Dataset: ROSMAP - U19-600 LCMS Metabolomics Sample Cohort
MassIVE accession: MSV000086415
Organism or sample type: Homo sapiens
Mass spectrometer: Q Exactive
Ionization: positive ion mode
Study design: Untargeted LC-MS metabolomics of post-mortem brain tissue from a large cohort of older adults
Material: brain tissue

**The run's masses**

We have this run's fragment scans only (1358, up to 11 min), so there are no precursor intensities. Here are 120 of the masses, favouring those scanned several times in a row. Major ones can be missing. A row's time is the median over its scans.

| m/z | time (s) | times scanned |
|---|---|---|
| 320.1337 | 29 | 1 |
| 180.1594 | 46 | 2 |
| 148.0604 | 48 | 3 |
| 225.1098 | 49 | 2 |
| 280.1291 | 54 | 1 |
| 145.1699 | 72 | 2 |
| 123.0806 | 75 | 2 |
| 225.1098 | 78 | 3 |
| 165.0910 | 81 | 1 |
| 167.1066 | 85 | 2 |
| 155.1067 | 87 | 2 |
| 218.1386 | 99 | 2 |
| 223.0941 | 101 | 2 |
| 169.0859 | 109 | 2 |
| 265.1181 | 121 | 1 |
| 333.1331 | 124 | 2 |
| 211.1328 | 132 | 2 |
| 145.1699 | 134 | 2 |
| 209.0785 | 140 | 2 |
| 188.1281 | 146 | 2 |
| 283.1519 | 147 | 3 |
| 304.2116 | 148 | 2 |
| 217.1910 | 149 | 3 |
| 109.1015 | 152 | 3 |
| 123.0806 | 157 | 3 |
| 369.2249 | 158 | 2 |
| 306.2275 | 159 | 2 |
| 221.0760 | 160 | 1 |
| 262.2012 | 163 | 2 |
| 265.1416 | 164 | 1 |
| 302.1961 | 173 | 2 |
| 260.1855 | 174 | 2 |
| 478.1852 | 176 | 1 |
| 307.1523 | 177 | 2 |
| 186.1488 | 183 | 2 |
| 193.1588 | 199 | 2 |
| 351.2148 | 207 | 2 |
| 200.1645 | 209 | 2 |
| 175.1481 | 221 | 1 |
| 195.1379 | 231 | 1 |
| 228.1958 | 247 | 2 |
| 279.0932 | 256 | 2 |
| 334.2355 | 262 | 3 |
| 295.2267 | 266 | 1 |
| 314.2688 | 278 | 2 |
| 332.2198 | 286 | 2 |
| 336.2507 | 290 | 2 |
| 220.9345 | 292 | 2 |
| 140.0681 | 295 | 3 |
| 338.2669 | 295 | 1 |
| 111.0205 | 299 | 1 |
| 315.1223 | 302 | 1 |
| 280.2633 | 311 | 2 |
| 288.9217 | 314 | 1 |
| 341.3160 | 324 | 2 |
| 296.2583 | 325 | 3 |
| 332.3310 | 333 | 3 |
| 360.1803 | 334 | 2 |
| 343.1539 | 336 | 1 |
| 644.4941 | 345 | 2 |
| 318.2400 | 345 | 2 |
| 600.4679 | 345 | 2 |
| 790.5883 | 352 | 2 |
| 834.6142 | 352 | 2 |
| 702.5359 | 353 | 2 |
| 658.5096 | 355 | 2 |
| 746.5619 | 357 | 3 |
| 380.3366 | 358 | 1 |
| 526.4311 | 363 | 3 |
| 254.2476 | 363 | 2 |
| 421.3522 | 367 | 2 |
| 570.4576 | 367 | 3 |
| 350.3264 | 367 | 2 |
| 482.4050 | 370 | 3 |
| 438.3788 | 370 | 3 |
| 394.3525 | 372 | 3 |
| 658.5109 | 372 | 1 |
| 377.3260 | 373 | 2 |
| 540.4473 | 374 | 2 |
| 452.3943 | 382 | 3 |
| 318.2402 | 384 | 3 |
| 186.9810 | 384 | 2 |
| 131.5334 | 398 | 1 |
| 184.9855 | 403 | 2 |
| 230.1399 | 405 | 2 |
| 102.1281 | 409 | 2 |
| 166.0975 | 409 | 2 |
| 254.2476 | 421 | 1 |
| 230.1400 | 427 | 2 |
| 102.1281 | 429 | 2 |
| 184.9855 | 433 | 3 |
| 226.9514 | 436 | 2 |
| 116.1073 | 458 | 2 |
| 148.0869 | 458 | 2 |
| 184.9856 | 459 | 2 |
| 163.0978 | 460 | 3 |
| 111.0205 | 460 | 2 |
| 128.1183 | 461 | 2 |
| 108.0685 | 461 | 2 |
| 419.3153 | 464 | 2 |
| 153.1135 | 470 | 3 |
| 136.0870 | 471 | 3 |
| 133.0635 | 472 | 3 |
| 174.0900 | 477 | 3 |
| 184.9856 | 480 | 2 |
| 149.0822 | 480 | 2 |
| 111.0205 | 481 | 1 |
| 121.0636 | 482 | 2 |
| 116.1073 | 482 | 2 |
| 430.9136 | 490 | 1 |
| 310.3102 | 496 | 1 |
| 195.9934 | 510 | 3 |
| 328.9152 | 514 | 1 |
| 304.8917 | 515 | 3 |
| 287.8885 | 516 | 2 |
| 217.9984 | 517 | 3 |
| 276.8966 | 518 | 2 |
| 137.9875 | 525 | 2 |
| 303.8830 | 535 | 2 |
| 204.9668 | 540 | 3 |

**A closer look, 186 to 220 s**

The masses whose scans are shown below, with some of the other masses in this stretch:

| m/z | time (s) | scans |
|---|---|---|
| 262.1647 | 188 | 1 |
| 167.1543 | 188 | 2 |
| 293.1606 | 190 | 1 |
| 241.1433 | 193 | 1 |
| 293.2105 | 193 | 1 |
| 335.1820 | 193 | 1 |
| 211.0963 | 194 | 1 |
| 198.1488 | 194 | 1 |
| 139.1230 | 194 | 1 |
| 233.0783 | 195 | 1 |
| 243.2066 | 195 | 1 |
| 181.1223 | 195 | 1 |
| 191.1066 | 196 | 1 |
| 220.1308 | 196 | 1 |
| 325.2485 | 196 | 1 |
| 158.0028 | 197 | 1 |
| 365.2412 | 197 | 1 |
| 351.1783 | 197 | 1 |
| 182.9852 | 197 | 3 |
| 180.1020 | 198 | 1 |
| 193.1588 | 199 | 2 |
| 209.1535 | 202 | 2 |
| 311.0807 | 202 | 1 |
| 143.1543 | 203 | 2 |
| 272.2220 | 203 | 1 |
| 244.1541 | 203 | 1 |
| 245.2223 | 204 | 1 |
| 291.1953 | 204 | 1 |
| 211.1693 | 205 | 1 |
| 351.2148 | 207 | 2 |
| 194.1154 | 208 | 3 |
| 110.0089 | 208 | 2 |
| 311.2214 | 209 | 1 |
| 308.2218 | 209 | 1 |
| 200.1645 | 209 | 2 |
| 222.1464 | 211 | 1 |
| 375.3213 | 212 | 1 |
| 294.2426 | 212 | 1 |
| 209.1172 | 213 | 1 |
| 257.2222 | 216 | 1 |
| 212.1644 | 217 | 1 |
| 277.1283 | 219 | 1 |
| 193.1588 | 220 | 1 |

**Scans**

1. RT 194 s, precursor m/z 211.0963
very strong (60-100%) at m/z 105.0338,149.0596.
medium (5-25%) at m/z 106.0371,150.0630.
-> Likely 2-(2-Hydroxyethoxy)ethyl benzoate, O=C(OCCOCCO)c1ccccc1 (C11H14O4, [M+H]+). Class: Benzene and substituted derivatives.
Chance of each structure for C11H14O4 [M+H]+: 0.76 2-(2-Hydroxyethoxy)ethyl benzoate, O=C(OCCOCCO)c1ccccc1 | 0.24 not listed
Peak assignments: 105.0338 C7H5O+ benzoyl | 149.0596 C9H9O2+ (*CCOC(=O)c1ccccc1)

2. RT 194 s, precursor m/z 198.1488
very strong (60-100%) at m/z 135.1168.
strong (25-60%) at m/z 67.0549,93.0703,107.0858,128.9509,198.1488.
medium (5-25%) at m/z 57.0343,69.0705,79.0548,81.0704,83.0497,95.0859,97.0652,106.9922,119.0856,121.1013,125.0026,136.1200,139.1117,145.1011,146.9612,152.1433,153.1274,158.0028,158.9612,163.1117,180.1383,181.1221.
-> Tentative composition C11H20NO2+.
Peak assignments: 57.0343 C3H5O+ | 67.0549 C5H7+ | 69.0705 C5H9+ | 79.0548 C6H7+ | 81.0704 C6H9+ | 83.0497 C5H7O+ | 93.0703 C7H9+ | 95.0859 C7H11+ | 97.0652 C6H9O+ | 107.0858 C8H11+ | 119.0856 C9H11+ | 121.1013 C9H13+ | 135.1168 C10H15+ | 139.1117 C9H15O+ | 145.1011 C11H13+ | 152.1433 C10H18N+ | 153.1274 C10H17O+ | 163.1117 C11H15O+ | 180.1383 C11H18NO+ | 181.1221 C11H17O2+ | 198.1488 precursor

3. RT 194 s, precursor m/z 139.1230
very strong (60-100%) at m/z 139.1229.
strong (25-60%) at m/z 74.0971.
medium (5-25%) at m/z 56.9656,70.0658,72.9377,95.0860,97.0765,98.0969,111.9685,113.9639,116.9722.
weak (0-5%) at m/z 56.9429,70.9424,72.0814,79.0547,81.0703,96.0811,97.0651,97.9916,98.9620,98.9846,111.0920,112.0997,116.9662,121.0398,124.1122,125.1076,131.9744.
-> Tentative composition C8H15N2+. This spectrum alone may not be enough to confirm it.
Peak assignments: 70.0658 C4H8N+ | 72.0814 C4H10N+ | 74.0971 C4H12N+ | 79.0547 C6H7+ | 81.0703 C6H9+ | 95.0860 C7H11+ | 96.0811 C6H10N+ | 97.0765 C5H9N2+ | 98.0969 C6H12N+ | 111.0920 C6H11N2+ | 125.1076 C7H13N2+ | 139.1229 precursor

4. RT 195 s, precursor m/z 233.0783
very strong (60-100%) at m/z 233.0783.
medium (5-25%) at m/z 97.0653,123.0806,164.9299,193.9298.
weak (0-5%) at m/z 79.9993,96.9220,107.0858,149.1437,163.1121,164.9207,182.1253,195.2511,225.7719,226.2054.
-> Appears at about the same time as scan 1, and the two masses fit one molecule, C11H14O4, as [M+H]+ there and [M+Na]+ here. That would make the ion C11H14NaO4+.

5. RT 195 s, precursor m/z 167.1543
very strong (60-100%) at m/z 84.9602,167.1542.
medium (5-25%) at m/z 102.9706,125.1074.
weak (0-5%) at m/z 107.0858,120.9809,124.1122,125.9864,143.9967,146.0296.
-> Tentative composition C10H19N2+. This spectrum alone may not be enough to confirm it. Much of the strong signal is not assigned to this ion.

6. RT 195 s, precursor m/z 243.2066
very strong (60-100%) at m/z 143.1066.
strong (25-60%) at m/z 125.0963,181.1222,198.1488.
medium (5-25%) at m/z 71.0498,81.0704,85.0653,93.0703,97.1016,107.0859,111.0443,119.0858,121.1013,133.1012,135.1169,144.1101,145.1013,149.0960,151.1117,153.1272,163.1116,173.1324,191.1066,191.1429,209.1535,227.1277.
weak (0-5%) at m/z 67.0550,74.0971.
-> Mass differences fit C2H7N to 198.1488. By mass alone: 153.1272 C10H17O+, 143.1066 C8H15O2+, 135.1169 C10H15+, 125.0963 C8H13O+, 121.1013 C9H13+, 97.1016 C7H13+. Formula candidates: C13H27N2O2+, score 0.16. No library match.

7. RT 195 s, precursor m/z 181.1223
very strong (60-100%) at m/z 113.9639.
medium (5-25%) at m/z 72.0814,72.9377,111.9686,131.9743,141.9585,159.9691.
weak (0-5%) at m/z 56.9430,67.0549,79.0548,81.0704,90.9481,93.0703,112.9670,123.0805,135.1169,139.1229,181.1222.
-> Tentative composition C11H17O2+. Another ion of the same compound would help confirm this. Much of the strong signal is not assigned to this ion.

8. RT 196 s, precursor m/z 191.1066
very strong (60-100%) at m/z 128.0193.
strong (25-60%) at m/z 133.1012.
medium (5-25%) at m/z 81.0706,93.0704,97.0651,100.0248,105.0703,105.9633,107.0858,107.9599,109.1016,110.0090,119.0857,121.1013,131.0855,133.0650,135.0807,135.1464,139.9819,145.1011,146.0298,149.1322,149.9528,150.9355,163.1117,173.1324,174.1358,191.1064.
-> The ion is C12H15O2+. This scan alone may not settle the call. Much of the strong signal is not assigned to this ion.

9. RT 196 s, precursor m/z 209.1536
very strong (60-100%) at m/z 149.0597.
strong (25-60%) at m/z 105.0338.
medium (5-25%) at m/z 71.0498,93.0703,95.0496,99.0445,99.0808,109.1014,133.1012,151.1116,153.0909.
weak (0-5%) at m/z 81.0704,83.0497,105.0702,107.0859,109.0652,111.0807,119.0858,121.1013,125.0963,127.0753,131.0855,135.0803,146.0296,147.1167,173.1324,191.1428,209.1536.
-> Ion C13H21O2+, likely [M+H]+ of C13H20O2; structure open. Much of the strong signal is not assigned to this ion.

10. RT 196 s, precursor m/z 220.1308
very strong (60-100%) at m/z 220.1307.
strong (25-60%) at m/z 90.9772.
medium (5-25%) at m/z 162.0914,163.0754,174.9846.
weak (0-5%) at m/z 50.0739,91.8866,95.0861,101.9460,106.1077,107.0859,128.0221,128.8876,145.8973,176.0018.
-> Likely inorganic or metal-containing ion. This scan alone may not settle the call.

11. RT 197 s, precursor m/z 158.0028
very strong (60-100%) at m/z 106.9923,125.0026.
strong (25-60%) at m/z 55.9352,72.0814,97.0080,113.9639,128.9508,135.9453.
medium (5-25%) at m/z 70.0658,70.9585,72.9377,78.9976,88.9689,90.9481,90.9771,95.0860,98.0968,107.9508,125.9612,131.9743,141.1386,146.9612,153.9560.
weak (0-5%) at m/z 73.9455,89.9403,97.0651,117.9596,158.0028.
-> No confident formula. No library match.

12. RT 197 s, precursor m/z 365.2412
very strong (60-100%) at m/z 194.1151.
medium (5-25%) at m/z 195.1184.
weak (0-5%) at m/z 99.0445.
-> Tentative composition C18H34N2NaO4+. This scan alone may not settle the call.
Peak assignments: 194.1151 C9H17NNaO2+

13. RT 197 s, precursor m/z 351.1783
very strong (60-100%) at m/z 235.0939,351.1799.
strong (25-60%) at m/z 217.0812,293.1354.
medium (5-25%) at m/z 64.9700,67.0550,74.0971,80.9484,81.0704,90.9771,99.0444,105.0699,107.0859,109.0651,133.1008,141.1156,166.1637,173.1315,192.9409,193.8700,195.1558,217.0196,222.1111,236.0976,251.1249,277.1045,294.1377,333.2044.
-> Ion C17H28NaO6+, likely [M+Na]+ of C17H28O6; structure open.
Peak assignments: 67.0550 C5H7+ | 81.0704 C6H9+ | 99.0444 C5H7O2+ | 105.0699 C8H9+ | 107.0859 C8H11+ | 109.0651 C7H9O+ | 133.1008 C10H13+ | 235.0939 C11H16NaO4+ | 251.1249 C12H20NaO4+ | 277.1045 C13H18NaO5+ | 293.1354 C14H22NaO5+ | 351.1799 precursor

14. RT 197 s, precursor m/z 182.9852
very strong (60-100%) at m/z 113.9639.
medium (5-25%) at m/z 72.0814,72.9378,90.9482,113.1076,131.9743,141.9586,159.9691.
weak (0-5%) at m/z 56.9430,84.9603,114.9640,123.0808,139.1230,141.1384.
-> Likely inorganic or metal-containing ion.

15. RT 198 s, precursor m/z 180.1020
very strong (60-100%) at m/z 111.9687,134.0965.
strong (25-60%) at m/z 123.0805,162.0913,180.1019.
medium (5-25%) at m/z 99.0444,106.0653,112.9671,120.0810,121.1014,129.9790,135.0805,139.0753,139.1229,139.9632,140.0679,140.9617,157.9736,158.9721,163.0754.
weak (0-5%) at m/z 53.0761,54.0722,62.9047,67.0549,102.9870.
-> Ion C10H14NO2+, likely [M+H]+ of C10H13NO2; structure open.
Peak assignments: 67.0549 C5H7+ | 99.0444 C5H7O2+ | 106.0653 C7H8N+ | 120.0810 C8H10N+ | 121.1014 C9H13+ | 123.0805 C8H11O+ | 134.0965 C9H12N+ | 135.0805 C9H11O+ | 139.0753 C8H11O2+ | 162.0913 C10H12NO+ | 163.0754 C10H11O2+ | 180.1019 precursor

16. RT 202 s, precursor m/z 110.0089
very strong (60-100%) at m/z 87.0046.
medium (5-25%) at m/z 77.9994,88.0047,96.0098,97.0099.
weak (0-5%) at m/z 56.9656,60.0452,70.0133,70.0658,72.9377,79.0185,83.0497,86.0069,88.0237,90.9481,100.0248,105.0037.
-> Reads as magnesium adduct ion (MgC3H4NO2+).

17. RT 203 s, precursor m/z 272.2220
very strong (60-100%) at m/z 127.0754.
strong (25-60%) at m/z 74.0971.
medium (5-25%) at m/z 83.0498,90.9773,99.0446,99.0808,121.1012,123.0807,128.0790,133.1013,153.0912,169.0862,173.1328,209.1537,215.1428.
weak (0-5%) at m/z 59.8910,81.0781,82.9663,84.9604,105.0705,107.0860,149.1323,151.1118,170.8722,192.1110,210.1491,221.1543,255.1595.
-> Tentative composition C15H30NO3+.
Peak assignments: 83.0498 C5H7O+ | 99.0446 C5H7O2+ | 99.0808 C6H11O+ | 121.1012 C9H13+ | 123.0807 C8H11O+ | 127.0754 C7H11O2+ | 133.1013 C10H13+ | 173.1328 C13H17+ | 209.1537 C13H21O2+ | 210.1491 C12H20NO2+

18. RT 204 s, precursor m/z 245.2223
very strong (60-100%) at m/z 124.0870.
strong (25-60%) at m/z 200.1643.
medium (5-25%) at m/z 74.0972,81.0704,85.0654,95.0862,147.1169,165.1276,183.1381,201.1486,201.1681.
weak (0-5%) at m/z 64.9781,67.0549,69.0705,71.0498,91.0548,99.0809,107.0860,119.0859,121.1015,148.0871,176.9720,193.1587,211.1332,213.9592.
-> Mass differences fit C2H7N to 200.1643. No confident formula. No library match.

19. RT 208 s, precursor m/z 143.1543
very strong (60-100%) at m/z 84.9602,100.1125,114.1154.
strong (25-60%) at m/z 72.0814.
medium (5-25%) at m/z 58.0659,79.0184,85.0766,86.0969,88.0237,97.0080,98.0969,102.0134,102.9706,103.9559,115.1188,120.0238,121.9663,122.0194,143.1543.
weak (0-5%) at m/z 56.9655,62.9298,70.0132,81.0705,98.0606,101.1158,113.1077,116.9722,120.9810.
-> Ion C8H19N2+, likely [M+H]+ of C8H18N2; structure open.
Peak assignments: 58.0659 C3H8N+ | 72.0814 C4H10N+ | 85.0766 C4H9N2+ | 86.0969 C5H12N+ | 98.0969 C6H12N+ | 100.1125 C6H14N+ | 143.1543 precursor

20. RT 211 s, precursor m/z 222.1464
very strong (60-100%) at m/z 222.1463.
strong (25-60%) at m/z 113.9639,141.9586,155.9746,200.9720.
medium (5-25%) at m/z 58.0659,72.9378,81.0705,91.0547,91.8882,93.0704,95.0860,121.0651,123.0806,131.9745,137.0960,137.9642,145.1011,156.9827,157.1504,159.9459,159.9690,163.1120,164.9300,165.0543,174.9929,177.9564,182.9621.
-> Likely inorganic or metal-containing ion.

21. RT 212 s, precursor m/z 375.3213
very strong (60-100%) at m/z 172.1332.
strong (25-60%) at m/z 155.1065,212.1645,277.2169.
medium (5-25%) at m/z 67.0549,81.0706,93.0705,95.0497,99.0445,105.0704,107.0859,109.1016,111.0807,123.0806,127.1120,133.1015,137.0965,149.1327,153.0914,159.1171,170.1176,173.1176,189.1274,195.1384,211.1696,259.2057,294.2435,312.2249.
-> By mass alone: 173.1176 C9H17O3+, 172.1332 C9H18NO2+, 170.1176 C9H16NO2+, 159.1171 C12H15+, 155.1065 C9H15O2+, 153.0914 C9H13O2+, 149.1327 C11H17+, 137.0965 C9H13O+, 133.1015 C10H13+, 127.1120 C8H15O+, 123.0806 C8H11O+, 111.0807 C7H11O+, 109.1016 C8H13+, 107.0859 C8H11+, 105.0704 C8H9+, 99.0445 C5H7O2+. Formula candidates: C20H43N2O4+, score 0.40. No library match.

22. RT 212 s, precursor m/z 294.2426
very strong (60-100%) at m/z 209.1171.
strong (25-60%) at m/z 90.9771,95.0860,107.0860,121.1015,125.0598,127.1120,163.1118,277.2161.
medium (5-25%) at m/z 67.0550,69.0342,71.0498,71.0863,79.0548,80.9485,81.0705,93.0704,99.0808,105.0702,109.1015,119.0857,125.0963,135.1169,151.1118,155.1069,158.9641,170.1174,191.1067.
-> Ion C18H32NO2+, likely [M+NH4]+ of C18H28O2; structure open.
Peak assignments: 67.0550 C5H7+ | 69.0342 C4H5O+ | 71.0498 C4H7O+ | 71.0863 C5H11+ | 79.0548 C6H7+ | 81.0705 C6H9+ | 93.0704 C7H9+ | 95.0860 C7H11+ | 99.0808 C6H11O+ | 105.0702 C8H9+ | 107.0860 C8H11+ | 109.1015 C8H13+ | 119.0857 C9H11+ | 121.1015 C9H13+ | 125.0598 C7H9O2+ | 125.0963 C8H13O+ | 127.1120 C8H15O+ | 135.1169 C10H15+ | 151.1118 C10H15O+ | 155.1069 C9H15O2+ | 163.1118 C11H15O+ | 170.1174 C9H16NO2+ | 277.2161 C18H29O2+

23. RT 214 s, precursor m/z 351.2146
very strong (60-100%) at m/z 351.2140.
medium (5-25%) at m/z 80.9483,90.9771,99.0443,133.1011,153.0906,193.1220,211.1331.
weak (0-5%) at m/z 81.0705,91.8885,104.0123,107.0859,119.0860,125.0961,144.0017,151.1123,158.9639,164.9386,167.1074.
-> Tentative composition C18H32NaO5+. Another ion of the same compound would help confirm this.
Peak assignments: 81.0705 C6H9+ | 99.0443 C5H7O2+ | 107.0859 C8H11+ | 119.0860 C9H11+ | 125.0961 C8H13O+ | 133.1011 C10H13+ | 151.1123 C10H15O+ | 153.0906 C9H13O2+ | 167.1074 C10H15O2+ | 193.1220 C12H17O2+ | 211.1331 C12H19O3+ | 351.2140 precursor

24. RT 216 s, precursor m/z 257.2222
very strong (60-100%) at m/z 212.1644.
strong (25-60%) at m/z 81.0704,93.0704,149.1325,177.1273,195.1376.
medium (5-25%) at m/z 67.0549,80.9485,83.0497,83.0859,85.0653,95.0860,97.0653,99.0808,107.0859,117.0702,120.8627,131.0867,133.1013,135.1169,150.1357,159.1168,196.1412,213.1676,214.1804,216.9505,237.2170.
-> Tentative composition C14H29N2O2+. Another ion of the same compound would help confirm this.
Peak assignments: 67.0549 C5H7+ | 81.0704 C6H9+ | 83.0497 C5H7O+ | 83.0859 C6H11+ | 85.0653 C5H9O+ | 93.0704 C7H9+ | 95.0860 C7H11+ | 97.0653 C6H9O+ | 99.0808 C6H11O+ | 107.0859 C8H11+ | 117.0702 C9H9+ | 133.1013 C10H13+ | 135.1169 C10H15+ | 149.1325 C11H17+ | 212.1644 C12H22NO2+ | 214.1804 C12H24NO2+

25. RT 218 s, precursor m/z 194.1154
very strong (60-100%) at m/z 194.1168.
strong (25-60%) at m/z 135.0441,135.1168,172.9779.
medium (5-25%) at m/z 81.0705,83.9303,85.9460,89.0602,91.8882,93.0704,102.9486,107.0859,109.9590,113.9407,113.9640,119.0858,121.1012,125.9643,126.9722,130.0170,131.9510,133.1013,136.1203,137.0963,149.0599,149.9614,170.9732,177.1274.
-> By mass alone: 89.0602 C4H9O2+. No confident formula. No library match.

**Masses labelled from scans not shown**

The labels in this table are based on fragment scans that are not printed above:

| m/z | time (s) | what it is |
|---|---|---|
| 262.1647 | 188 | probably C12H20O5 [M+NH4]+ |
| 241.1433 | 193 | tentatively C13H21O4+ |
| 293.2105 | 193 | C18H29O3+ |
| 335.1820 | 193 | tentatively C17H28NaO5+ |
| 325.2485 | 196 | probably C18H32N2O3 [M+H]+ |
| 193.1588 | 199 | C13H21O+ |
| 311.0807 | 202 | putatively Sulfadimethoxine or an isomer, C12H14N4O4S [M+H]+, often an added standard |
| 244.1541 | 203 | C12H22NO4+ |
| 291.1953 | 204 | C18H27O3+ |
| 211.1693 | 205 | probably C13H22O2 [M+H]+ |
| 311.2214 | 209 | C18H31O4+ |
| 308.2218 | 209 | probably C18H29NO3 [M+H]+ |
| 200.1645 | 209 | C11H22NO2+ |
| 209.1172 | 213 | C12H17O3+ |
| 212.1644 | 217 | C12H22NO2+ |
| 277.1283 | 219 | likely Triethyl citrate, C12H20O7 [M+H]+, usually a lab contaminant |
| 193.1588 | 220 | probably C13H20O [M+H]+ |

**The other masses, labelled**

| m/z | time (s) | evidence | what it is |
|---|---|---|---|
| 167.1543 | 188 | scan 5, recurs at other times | tentatively C10H19N2+ (the spectrum may be mixed) (perhaps background, or a peak's tail) |
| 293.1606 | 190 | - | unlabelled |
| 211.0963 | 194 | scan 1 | likely 2-(2-Hydroxyethoxy)ethyl benzoate, C11H14O4 [M+H]+, usually a lab contaminant |
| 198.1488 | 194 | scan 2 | tentatively C11H20NO2+ |
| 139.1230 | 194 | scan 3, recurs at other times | tentatively C8H15N2+ (perhaps background, or a peak's tail) |
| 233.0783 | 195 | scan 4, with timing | probably [M+Na]+ of the molecule that gives 211.0963 (likely 2-(2-Hydroxyethoxy)ethyl benzoate), usually a lab contaminant |
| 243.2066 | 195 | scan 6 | unlabelled |
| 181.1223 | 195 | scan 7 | tentatively C11H17O2+ (the spectrum may be mixed) |
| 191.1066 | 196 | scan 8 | probably C12H15O2+ (the spectrum may be mixed) |
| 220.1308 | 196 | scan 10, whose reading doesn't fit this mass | unlabelled |
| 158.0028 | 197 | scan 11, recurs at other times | unlabelled (perhaps background, or a peak's tail) |
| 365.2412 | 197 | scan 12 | tentatively C18H34N2NaO4+ |
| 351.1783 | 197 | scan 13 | probably C17H28O6 [M+Na]+ |
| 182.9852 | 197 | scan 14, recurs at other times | probably an inorganic or metal-containing ion (perhaps background, or a peak's tail) |
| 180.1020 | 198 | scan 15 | probably C10H13NO2 [M+H]+ |
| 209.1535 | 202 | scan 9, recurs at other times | probably C13H20O2 [M+H]+ (the spectrum may be mixed) (perhaps background, or a peak's tail) |
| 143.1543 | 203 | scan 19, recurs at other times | probably C8H18N2 [M+H]+ (perhaps background, or a peak's tail) |
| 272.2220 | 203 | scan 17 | tentatively C15H30NO3+ |
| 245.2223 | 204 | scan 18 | unlabelled |
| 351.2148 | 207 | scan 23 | tentatively C18H32NaO5+ |
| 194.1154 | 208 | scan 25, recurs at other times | unlabelled (perhaps background, or a peak's tail) |
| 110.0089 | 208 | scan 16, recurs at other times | probably a magnesium adduct ion (perhaps background, or a peak's tail) |
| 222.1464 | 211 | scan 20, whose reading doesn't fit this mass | unlabelled |
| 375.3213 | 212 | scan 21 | unlabelled |
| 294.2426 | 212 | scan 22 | probably C18H28O2 [M+NH4]+ |
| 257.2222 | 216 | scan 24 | tentatively C14H29N2O2+ |

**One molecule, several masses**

- At 194 s, 2 masses probably come from one molecule, likely 2-(2-Hydroxyethoxy)ethyl benzoate (C11H14O4), usually a lab contaminant: 211.0963 [M+H]+ and 233.0783 [M+Na]+.